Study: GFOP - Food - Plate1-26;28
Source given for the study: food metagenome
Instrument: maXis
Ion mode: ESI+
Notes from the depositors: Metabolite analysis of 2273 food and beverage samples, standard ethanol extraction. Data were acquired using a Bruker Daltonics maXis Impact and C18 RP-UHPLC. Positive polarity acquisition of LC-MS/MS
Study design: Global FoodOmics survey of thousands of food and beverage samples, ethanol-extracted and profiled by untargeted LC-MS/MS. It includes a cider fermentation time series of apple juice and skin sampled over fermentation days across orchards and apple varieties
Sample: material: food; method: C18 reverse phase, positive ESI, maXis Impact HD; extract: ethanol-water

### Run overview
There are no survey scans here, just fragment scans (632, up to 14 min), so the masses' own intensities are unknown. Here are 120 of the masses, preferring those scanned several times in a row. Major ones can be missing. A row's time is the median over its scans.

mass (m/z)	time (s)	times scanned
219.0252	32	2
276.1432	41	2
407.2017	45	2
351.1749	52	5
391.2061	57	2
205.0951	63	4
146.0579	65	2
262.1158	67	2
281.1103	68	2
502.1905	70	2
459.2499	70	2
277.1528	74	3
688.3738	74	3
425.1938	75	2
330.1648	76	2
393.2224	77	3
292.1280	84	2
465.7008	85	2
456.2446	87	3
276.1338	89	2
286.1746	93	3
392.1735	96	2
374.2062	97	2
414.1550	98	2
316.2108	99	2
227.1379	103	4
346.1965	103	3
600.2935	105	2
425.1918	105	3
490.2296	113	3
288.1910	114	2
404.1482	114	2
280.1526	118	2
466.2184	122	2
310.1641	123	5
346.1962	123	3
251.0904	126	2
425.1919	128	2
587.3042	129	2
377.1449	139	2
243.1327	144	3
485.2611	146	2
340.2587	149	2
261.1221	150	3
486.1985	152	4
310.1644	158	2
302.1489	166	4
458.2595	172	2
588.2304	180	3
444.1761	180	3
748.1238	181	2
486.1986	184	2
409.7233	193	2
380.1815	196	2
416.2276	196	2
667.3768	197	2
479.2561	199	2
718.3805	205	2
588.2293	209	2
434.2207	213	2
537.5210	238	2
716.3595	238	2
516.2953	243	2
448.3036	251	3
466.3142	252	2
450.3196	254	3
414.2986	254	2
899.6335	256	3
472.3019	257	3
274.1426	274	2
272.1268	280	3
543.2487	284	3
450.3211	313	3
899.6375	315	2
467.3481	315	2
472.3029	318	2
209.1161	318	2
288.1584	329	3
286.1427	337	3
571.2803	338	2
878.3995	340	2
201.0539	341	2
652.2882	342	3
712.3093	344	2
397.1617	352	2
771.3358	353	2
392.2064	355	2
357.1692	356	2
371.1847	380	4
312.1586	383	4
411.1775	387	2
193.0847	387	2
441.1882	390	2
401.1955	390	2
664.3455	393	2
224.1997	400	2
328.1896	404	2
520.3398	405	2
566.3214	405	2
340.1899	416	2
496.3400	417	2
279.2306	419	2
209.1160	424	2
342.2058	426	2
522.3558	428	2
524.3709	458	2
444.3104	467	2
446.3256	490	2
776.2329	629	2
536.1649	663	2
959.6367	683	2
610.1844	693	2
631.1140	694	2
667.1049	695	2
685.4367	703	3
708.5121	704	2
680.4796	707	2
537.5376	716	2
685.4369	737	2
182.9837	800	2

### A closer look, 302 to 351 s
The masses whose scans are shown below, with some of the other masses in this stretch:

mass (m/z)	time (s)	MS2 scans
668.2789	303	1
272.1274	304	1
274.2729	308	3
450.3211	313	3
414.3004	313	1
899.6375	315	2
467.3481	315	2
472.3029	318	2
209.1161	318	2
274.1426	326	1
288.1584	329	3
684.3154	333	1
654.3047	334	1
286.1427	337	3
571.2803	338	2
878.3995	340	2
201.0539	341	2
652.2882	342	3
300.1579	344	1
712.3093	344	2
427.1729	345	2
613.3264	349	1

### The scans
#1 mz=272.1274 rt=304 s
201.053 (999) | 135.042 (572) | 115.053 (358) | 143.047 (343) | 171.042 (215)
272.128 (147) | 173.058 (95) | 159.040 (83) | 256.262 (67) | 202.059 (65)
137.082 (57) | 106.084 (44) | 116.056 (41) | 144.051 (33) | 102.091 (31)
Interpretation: Level 2: Piperyline | C16H17NO3 | [M+H]+ | O=C(C=CC=Cc1ccc2c(c1)OCO2)N1CCCC1. (Organoheterocyclic compounds / Benzodioxoles).
Peak assignments:
272.128 = C16H18NO3+ precursor
201.053 = C12H9O3+ (loss of C4H9N)
173.058 = C11H9O2+ (loss of C5H9NO)
171.042 = C11H7O2+ (loss of C5H11NO)
143.047 = C10H7O+ (loss of C6H11NO2)
135.042 = C8H7O2+ (loss of C8H11NO)
115.053 = C9H7+ (loss of C7H11NO3)

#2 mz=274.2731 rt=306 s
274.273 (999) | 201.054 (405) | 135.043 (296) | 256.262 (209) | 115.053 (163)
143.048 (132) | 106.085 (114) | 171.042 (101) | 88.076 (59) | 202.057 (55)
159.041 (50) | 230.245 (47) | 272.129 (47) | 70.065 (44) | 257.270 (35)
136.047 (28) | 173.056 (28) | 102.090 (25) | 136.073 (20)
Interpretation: Composition C16H36NO2+; not identified further.

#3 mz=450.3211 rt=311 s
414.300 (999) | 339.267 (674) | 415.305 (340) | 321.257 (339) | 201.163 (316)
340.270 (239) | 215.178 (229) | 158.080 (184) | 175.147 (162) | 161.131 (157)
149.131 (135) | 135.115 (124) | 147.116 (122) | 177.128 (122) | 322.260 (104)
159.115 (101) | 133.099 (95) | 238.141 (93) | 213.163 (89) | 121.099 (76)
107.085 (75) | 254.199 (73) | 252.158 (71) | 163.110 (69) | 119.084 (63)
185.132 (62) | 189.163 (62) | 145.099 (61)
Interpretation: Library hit: glycodeoxycholic acid; C26H43NO5; [M+H]+; CC(CCC(=O)NCC(=O)O)C1CCC2C3CCC4CC(O)CCC4(C)C3CC(O)C12C. The spectrum does not separate it from Glycoursodeoxycholic acid (CC(CCC(=O)NCC(=O)O)C1CCC2C3C(O)CC4CC(O)CCC4(C)C3CCC12C). Class: Lipids and lipid-like molecules > Steroids and steroid derivatives.
Peak assignments:
414.300 = C26H40NO3+ (loss of 2 H2O)
339.267 = C24H35O+
321.257 = C24H33+
252.158 = C14H22NO3+ (loss of C12H22O2)
215.178 = C16H23+
213.163 = C16H21+
201.163 = C15H21+
189.163 = C14H21+
185.132 = C14H17+
175.147 = C13H19+
161.131 = C12H17+
159.115 = C12H15+
158.080 = C7H12NO3+
149.131 = C11H17+
147.116 = C11H15+
145.099 = C11H13+
135.115 = C10H15+
133.099 = C10H13+
121.099 = C9H13+
119.084 = C9H11+
107.085 = C8H11+

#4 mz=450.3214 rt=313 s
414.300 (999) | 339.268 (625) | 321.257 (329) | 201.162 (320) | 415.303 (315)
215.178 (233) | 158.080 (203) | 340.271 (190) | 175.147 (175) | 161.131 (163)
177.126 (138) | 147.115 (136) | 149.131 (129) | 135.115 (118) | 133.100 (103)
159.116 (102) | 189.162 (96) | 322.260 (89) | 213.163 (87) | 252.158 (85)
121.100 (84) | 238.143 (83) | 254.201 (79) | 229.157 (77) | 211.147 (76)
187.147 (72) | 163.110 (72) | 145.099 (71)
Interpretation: Composition C26H44NO5+; not identified further. Likely class: Steroids and steroid derivatives. Possibly formed in the source.
Peak assignments:
414.300 = C26H40NO3+ (loss of 2 H2O)
339.268 = C24H35O+
321.257 = C24H33+
252.158 = C14H22NO3+ (loss of C12H22O2)
238.143 = C13H20NO3+
229.157 = C16H21O+
215.178 = C16H23+
213.163 = C16H21+
211.147 = C16H19+
201.162 = C15H21+
189.162 = C14H21+
187.147 = C14H19+
177.126 = C12H17O+
175.147 = C13H19+
163.110 = C11H15O+
161.131 = C12H17+
159.116 = C12H15+
158.080 = C7H12NO3+
149.131 = C11H17+
147.115 = C11H15+
145.099 = C11H13+
135.115 = C10H15+
133.100 = C10H13+
121.100 = C9H13+

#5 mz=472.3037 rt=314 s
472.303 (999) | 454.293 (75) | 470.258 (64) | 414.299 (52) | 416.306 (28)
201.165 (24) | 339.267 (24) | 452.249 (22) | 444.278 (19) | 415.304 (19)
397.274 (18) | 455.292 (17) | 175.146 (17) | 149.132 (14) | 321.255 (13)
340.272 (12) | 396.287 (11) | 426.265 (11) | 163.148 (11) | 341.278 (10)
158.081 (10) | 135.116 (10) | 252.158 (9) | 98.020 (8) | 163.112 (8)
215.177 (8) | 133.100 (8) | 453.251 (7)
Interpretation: C26H43NNaO5+; most likely C26H43NO5 as [M+Na]+. No structure assigned. Likely class: Steroids and steroid derivatives.
Peak assignments:
472.303 = C26H43NNaO5+ precursor
454.293 = C26H41NNaO4+ (loss of H2O)
416.306 = C24H43NNaO3+ (loss of C2O2)
414.299 = C26H40NO3+
339.267 = C24H35O+
252.158 = C14H22NO3+
175.146 = C13H19+
163.148 = C12H19+
163.112 = C11H15O+
158.081 = C7H12NO3+
149.132 = C11H17+
135.116 = C10H15+
133.100 = C10H13+
98.020 = C2H5NNaO2+
Possible structures for C26H43NO5 [M+Na]+ (probability):
Glycohyodeoxycholic acid, CC(CCC(=O)NCC(=O)O)C1CCC2C3CC(O)C4CC(O)CCC4(C)C3CCC12C 9%
Glycoursodeoxycholic acid, CC(CCC(=O)NCC(=O)O)C1CCC2C3C(O)CC4CC(O)CCC4(C)C3CCC12C 4%
other 87%

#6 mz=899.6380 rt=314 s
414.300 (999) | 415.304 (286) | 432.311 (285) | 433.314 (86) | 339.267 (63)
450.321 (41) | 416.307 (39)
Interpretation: Appears at about the same time as scan 3, and together they fit one molecule, C26H43NO5, as [M+H]+ there and [2M+H]+ here. That would make the ion C52H87N2O10+.
Peak assignments:
339.267 = C24H35O+

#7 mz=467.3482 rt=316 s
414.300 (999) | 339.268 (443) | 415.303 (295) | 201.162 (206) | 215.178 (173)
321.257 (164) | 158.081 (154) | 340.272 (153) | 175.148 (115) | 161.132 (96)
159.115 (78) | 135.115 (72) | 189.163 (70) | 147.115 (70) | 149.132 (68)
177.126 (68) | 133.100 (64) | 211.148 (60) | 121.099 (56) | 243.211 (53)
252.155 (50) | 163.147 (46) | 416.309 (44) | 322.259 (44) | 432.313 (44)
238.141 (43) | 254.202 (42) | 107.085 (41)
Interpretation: Appears at about the same time as scan 3, and the two masses fit one molecule, C26H43NO5, as [M+H]+ there and [M+NH4]+ here. The ion is then C26H47N2O5+.
Peak assignments:
414.300 = C26H40NO3+ (loss of 2 H2O + NH3)
339.268 = C24H35O+
252.155 = C14H22NO3+
238.141 = C13H20NO3+
215.178 = C16H23+
211.148 = C16H19+
201.162 = C15H21+
189.163 = C14H21+
177.126 = C12H17O+
175.148 = C13H19+
163.147 = C12H19+
161.132 = C12H17+
159.115 = C12H15+
158.081 = C7H12NO3+
149.132 = C11H17+
147.115 = C11H15+
135.115 = C10H15+
133.100 = C10H13+
121.099 = C9H13+
107.085 = C8H11+
Possible structures for C26H43NO5 [M+NH4]+ (probability):
glycodeoxycholic acid, CC(CCC(=O)NCC(=O)O)C1CCC2C3CCC4CC(O)CCC4(C)C3CC(O)C12C 19%
Glycoursodeoxycholic acid, CC(CCC(=O)NCC(=O)O)C1CCC2C3C(O)CC4CC(O)CCC4(C)C3CCC12C 7%
Glycohyodeoxycholic acid, CC(CCC(=O)NCC(=O)O)C1CCC2C3CC(O)C4CC(O)CCC4(C)C3CCC12C 4%
other 70%

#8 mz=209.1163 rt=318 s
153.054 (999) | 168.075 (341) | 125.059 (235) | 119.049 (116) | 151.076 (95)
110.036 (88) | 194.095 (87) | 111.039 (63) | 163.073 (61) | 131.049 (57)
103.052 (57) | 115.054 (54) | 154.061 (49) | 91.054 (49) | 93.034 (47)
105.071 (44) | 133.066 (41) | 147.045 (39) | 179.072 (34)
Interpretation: C12H17O3+; most likely C12H16O3 as [M+H]+. No structure assigned. Likely class: Phenol ethers.
Peak assignments:
163.073 = C10H11O2+ (loss of C2H6O)
153.054 = C8H9O3+ (loss of C4H8)
151.076 = C9H11O2+ (loss of C3H6O)
131.049 = C9H7O+
125.059 = C7H9O2+ (loss of C5H8O)
119.049 = C8H7O+ (loss of C4H10O2)
115.054 = C9H7+
103.052 = C8H7+ (loss of C4H10O3)
93.034 = C6H5O+ (loss of C6H12O2)
91.054 = C7H7+ (loss of C5H10O3)
Possible structures for C12H16O3 [M+H]+ (probability):
Elemicin, C=CCc1cc(OC)c(OC)c(OC)c1 34%
gamma-Asarone, C=CCc1cc(OC)c(OC)cc1OC 20%
other 46%

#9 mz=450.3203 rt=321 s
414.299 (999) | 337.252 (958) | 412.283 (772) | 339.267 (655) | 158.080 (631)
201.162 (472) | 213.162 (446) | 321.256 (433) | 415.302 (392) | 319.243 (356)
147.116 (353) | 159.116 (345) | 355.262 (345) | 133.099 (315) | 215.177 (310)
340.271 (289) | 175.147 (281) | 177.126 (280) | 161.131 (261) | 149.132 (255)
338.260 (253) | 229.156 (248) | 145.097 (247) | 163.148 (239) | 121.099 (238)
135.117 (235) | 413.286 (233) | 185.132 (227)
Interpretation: [M+H]+ of C26H43NO5, probably Glycoursodeoxycholic acid, CC(CCC(=O)NCC(=O)O)C1CCC2C3C(O)CC4CC(O)CCC4(C)C3CCC12C. Likely class: Steroids and steroid derivatives. This scan alone may not settle the call.
Peak assignments:
414.299 = C26H40NO3+ (loss of 2 H2O)
355.262 = C24H35O2+
339.267 = C24H35O+
337.252 = C24H33O+
321.256 = C24H33+
319.243 = C17H35O5+ (loss of C9H9N)
229.156 = C16H21O+
215.177 = C16H23+
213.162 = C16H21+
201.162 = C15H21+
185.132 = C14H17+
177.126 = C12H17O+
175.147 = C13H19+
161.131 = C12H17+
159.116 = C12H15+
158.080 = C7H12NO3+
149.132 = C11H17+
147.116 = C11H15+
135.117 = C10H15+
133.099 = C10H13+
121.099 = C9H13+
Possible structures for C26H43NO5 [M+H]+ (probability):
Glycoursodeoxycholic acid, CC(CCC(=O)NCC(=O)O)C1CCC2C3C(O)CC4CC(O)CCC4(C)C3CCC12C 78%
glycodeoxycholic acid, CC(CCC(=O)NCC(=O)O)C1CCC2C3CCC4CC(O)CCC4(C)C3CC(O)C12C 3%
other 19%

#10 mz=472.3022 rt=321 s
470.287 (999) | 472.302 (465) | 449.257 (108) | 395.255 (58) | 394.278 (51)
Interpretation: Tentative composition C26H43NNaO5+.

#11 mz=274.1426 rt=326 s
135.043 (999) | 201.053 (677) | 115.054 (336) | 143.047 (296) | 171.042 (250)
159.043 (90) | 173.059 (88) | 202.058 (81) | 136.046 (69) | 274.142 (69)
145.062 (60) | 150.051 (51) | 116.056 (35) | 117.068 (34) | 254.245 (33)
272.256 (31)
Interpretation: Level 2: Piperlonguminine | C16H19NO3 | [M+H]+ | CC(C)CNC(=O)C=CC=Cc1ccc2c(c1)OCO2. Belongs to Organoheterocyclic compounds / Benzodioxoles.
Peak assignments:
274.142 = C16H20NO3+ precursor
201.053 = C12H9O3+ (loss of C4H11N)
173.059 = C11H9O2+ (loss of C5H11NO)
171.042 = C11H7O2+ (loss of C5H13NO)
159.043 = C10H7O2+ (loss of C6H13NO)
145.062 = C10H9O+ (loss of C6H11NO2)
143.047 = C10H7O+ (loss of C6H13NO2)
135.043 = C8H7O2+ (loss of C8H13NO)
117.068 = C9H9+ (loss of C7H11NO3)
115.054 = C9H7+ (loss of C7H13NO3)

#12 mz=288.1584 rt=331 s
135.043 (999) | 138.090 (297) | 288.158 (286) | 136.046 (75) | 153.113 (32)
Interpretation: C17H21NO3, seen as [M+H]+. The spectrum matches Piperanine, O=C(C=CCCc1ccc2c(c1)OCO2)N1CCCCC1 (MSI level 2). Belongs to Organoheterocyclic compounds > Benzodioxoles.
Peak assignments:
288.158 = C17H22NO3+ precursor
138.090 = C8H12NO+ (loss of C9H10O2)
135.043 = C8H7O2+ methylenedioxybenzyl or methoxybenzoyl

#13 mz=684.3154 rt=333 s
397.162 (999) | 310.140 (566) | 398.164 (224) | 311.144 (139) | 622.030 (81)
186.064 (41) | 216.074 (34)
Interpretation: Ranked ion formulas (unconfirmed): C33H51NO12P+, score 0.14; C40H46NO9+, score 0.13. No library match.

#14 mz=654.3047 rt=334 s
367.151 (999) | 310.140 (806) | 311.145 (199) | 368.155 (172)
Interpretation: Ranked ion formulas (unconfirmed): C39H44NO8+, score 0.16. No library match.

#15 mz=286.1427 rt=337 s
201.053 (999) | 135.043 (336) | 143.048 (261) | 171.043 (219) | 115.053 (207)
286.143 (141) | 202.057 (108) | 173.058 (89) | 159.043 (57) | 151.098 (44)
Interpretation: C17H19NO3, seen as [M+H]+. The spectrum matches Piperine, O=C(C=CC=Cc1ccc2c(c1)OCO2)N1CCCCC1 (MSI level 2). Class: Alkaloids and derivatives.
Peak assignments:
286.143 = C17H20NO3+ precursor
201.053 = C12H9O3+ (loss of C5H11N)
173.058 = C11H9O2+ (loss of C6H11NO)
171.043 = C11H7O2+ (loss of C6H13NO)
159.043 = C10H7O2+ (loss of C7H13NO)
143.048 = C10H7O+ (loss of C7H13NO2)
135.043 = C8H7O2+ (loss of C9H13NO)
115.053 = C9H7+ (loss of C8H13NO3)

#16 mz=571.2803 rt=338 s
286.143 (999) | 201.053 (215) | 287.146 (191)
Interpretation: Appears at about the same time as scan 15, and the two masses fit one molecule, C17H19NO3, as [M+H]+ there and [2M+H]+ here. The ion is then C34H39N2O6+.
Peak assignments:
286.143 = C17H20NO3+
201.053 = C12H9O3+

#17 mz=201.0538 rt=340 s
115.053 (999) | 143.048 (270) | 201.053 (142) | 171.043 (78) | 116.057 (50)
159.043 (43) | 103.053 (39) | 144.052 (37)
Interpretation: Composition C12H9O3+; not identified further. Likely class: Benzodioxoles.
Peak assignments:
201.053 = C12H9O3+ precursor
171.043 = C11H7O2+ (loss of CH2O)
159.043 = C10H7O2+ (loss of C2H2O)
143.048 = C10H7O+ (loss of C2H2O2)
115.053 = C9H7+ (loss of C3H2O3)

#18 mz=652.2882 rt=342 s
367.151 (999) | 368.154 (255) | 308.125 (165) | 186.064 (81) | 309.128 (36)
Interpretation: Ranked ion formulas (unconfirmed): C39H42NO8+, score 0.18. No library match.

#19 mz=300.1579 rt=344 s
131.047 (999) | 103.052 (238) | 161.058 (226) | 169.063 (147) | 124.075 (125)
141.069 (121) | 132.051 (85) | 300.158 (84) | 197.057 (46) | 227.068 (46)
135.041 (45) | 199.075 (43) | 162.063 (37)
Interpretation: C18H22NO3+; most likely C18H21NO3 as [M+H]+. No structure assigned. Likely class: Benzodioxoles.
Peak assignments:
300.158 = C18H22NO3+ precursor
227.068 = C14H11O3+ (loss of C4H11N)
199.075 = C13H11O2+ (loss of C5H11NO)
197.057 = C13H9O2+ (loss of C5H13NO)
169.063 = C12H9O+ (loss of C6H13NO2)
161.058 = C10H9O2+ (loss of C8H13NO)
141.069 = C11H9+ (loss of C7H13NO3)
131.047 = C9H7O+ (loss of C9H15NO2)
124.075 = C7H10NO+ (loss of C11H12O2)
103.052 = C8H7+ (loss of C10H15NO3)

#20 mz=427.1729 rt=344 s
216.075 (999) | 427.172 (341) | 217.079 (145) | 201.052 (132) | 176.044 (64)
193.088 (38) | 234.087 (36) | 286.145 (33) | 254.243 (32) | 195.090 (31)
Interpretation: C22H28NaO7+; most likely C22H28O7 as [M+Na]+. No structure assigned.
Possible structures for C22H28O7 [M+Na]+ (probability):
C=CCc1cc(OC)c(OC(C)C(O)c2cc(OC)c(O)c(OC)c2)c(OC)c1 17%
C=CCc1cc(OC)c(OC(C)C(O)c2cc(O)c(OC)c(OC)c2)c(OC)c1 12%
other 71%

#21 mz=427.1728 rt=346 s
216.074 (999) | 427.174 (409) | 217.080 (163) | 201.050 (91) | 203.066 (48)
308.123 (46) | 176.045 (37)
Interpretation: C22H28NaO7+; most likely C22H28O7 as [M+Na]+. No structure assigned.
Peak assignments:
201.050 = C10H10NaO3+
Possible structures for C22H28O7 [M+Na]+ (probability):
C=CCc1cc(OC)c(OC(C)C(O)c2cc(OC)c(O)c(OC)c2)c(OC)c1 17%
C=CCc1cc(OC)c(OC(C)C(O)c2cc(O)c(OC)c(OC)c2)c(OC)c1 12%
other 71%

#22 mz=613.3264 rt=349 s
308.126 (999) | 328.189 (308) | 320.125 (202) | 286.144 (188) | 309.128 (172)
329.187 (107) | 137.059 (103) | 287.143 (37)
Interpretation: Ranked ion formulas (unconfirmed): C35H50O7P+, score 0.17. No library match.

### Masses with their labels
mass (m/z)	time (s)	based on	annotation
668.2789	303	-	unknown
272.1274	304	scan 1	putatively Piperyline, C16H17NO3 [M+H]+
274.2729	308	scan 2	probably C16H36NO2+
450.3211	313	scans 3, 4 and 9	putatively glycodeoxycholic acid or an isomer, C26H43NO5 [M+H]+
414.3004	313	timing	probably [M+H-2H2O]+ of the molecule that gives 450.3211 (putatively glycodeoxycholic acid or an isomer)
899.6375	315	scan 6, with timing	probably [2M+H]+ of the molecule that gives 450.3211 (putatively glycodeoxycholic acid or an isomer)
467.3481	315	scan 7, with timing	probably [M+NH4]+ of the molecule that gives 450.3211 (putatively glycodeoxycholic acid or an isomer)
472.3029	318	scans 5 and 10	probably C26H43NO5 [M+Na]+
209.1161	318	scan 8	probably C12H16O3 [M+H]+
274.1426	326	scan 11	putatively Piperlonguminine, C16H19NO3 [M+H]+
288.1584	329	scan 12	putatively Piperanine, C17H21NO3 [M+H]+
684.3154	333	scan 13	unknown
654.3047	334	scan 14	unknown
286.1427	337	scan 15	putatively Piperine, C17H19NO3 [M+H]+
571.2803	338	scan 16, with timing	probably [2M+H]+ of the molecule that gives 286.1427 (putatively Piperine)
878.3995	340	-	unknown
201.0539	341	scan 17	C12H9O3+
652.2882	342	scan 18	unknown
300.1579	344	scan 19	probably C18H21NO3 [M+H]+
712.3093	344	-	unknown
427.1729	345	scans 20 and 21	probably C22H28O7 [M+Na]+
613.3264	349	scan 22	unknown

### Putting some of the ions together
- At 313 s, 4 masses probably come from one molecule, putatively glycodeoxycholic acid or an isomer (C26H43NO5): 450.3211 [M+H]+, 467.3481 [M+NH4]+, 414.3004 [M+H-2H2O]+ and 899.6375 [2M+H]+.
- At 337 s, 2 masses probably come from one molecule, putatively Piperine (C17H19NO3): 286.1427 [M+H]+ and 571.2803 [2M+H]+.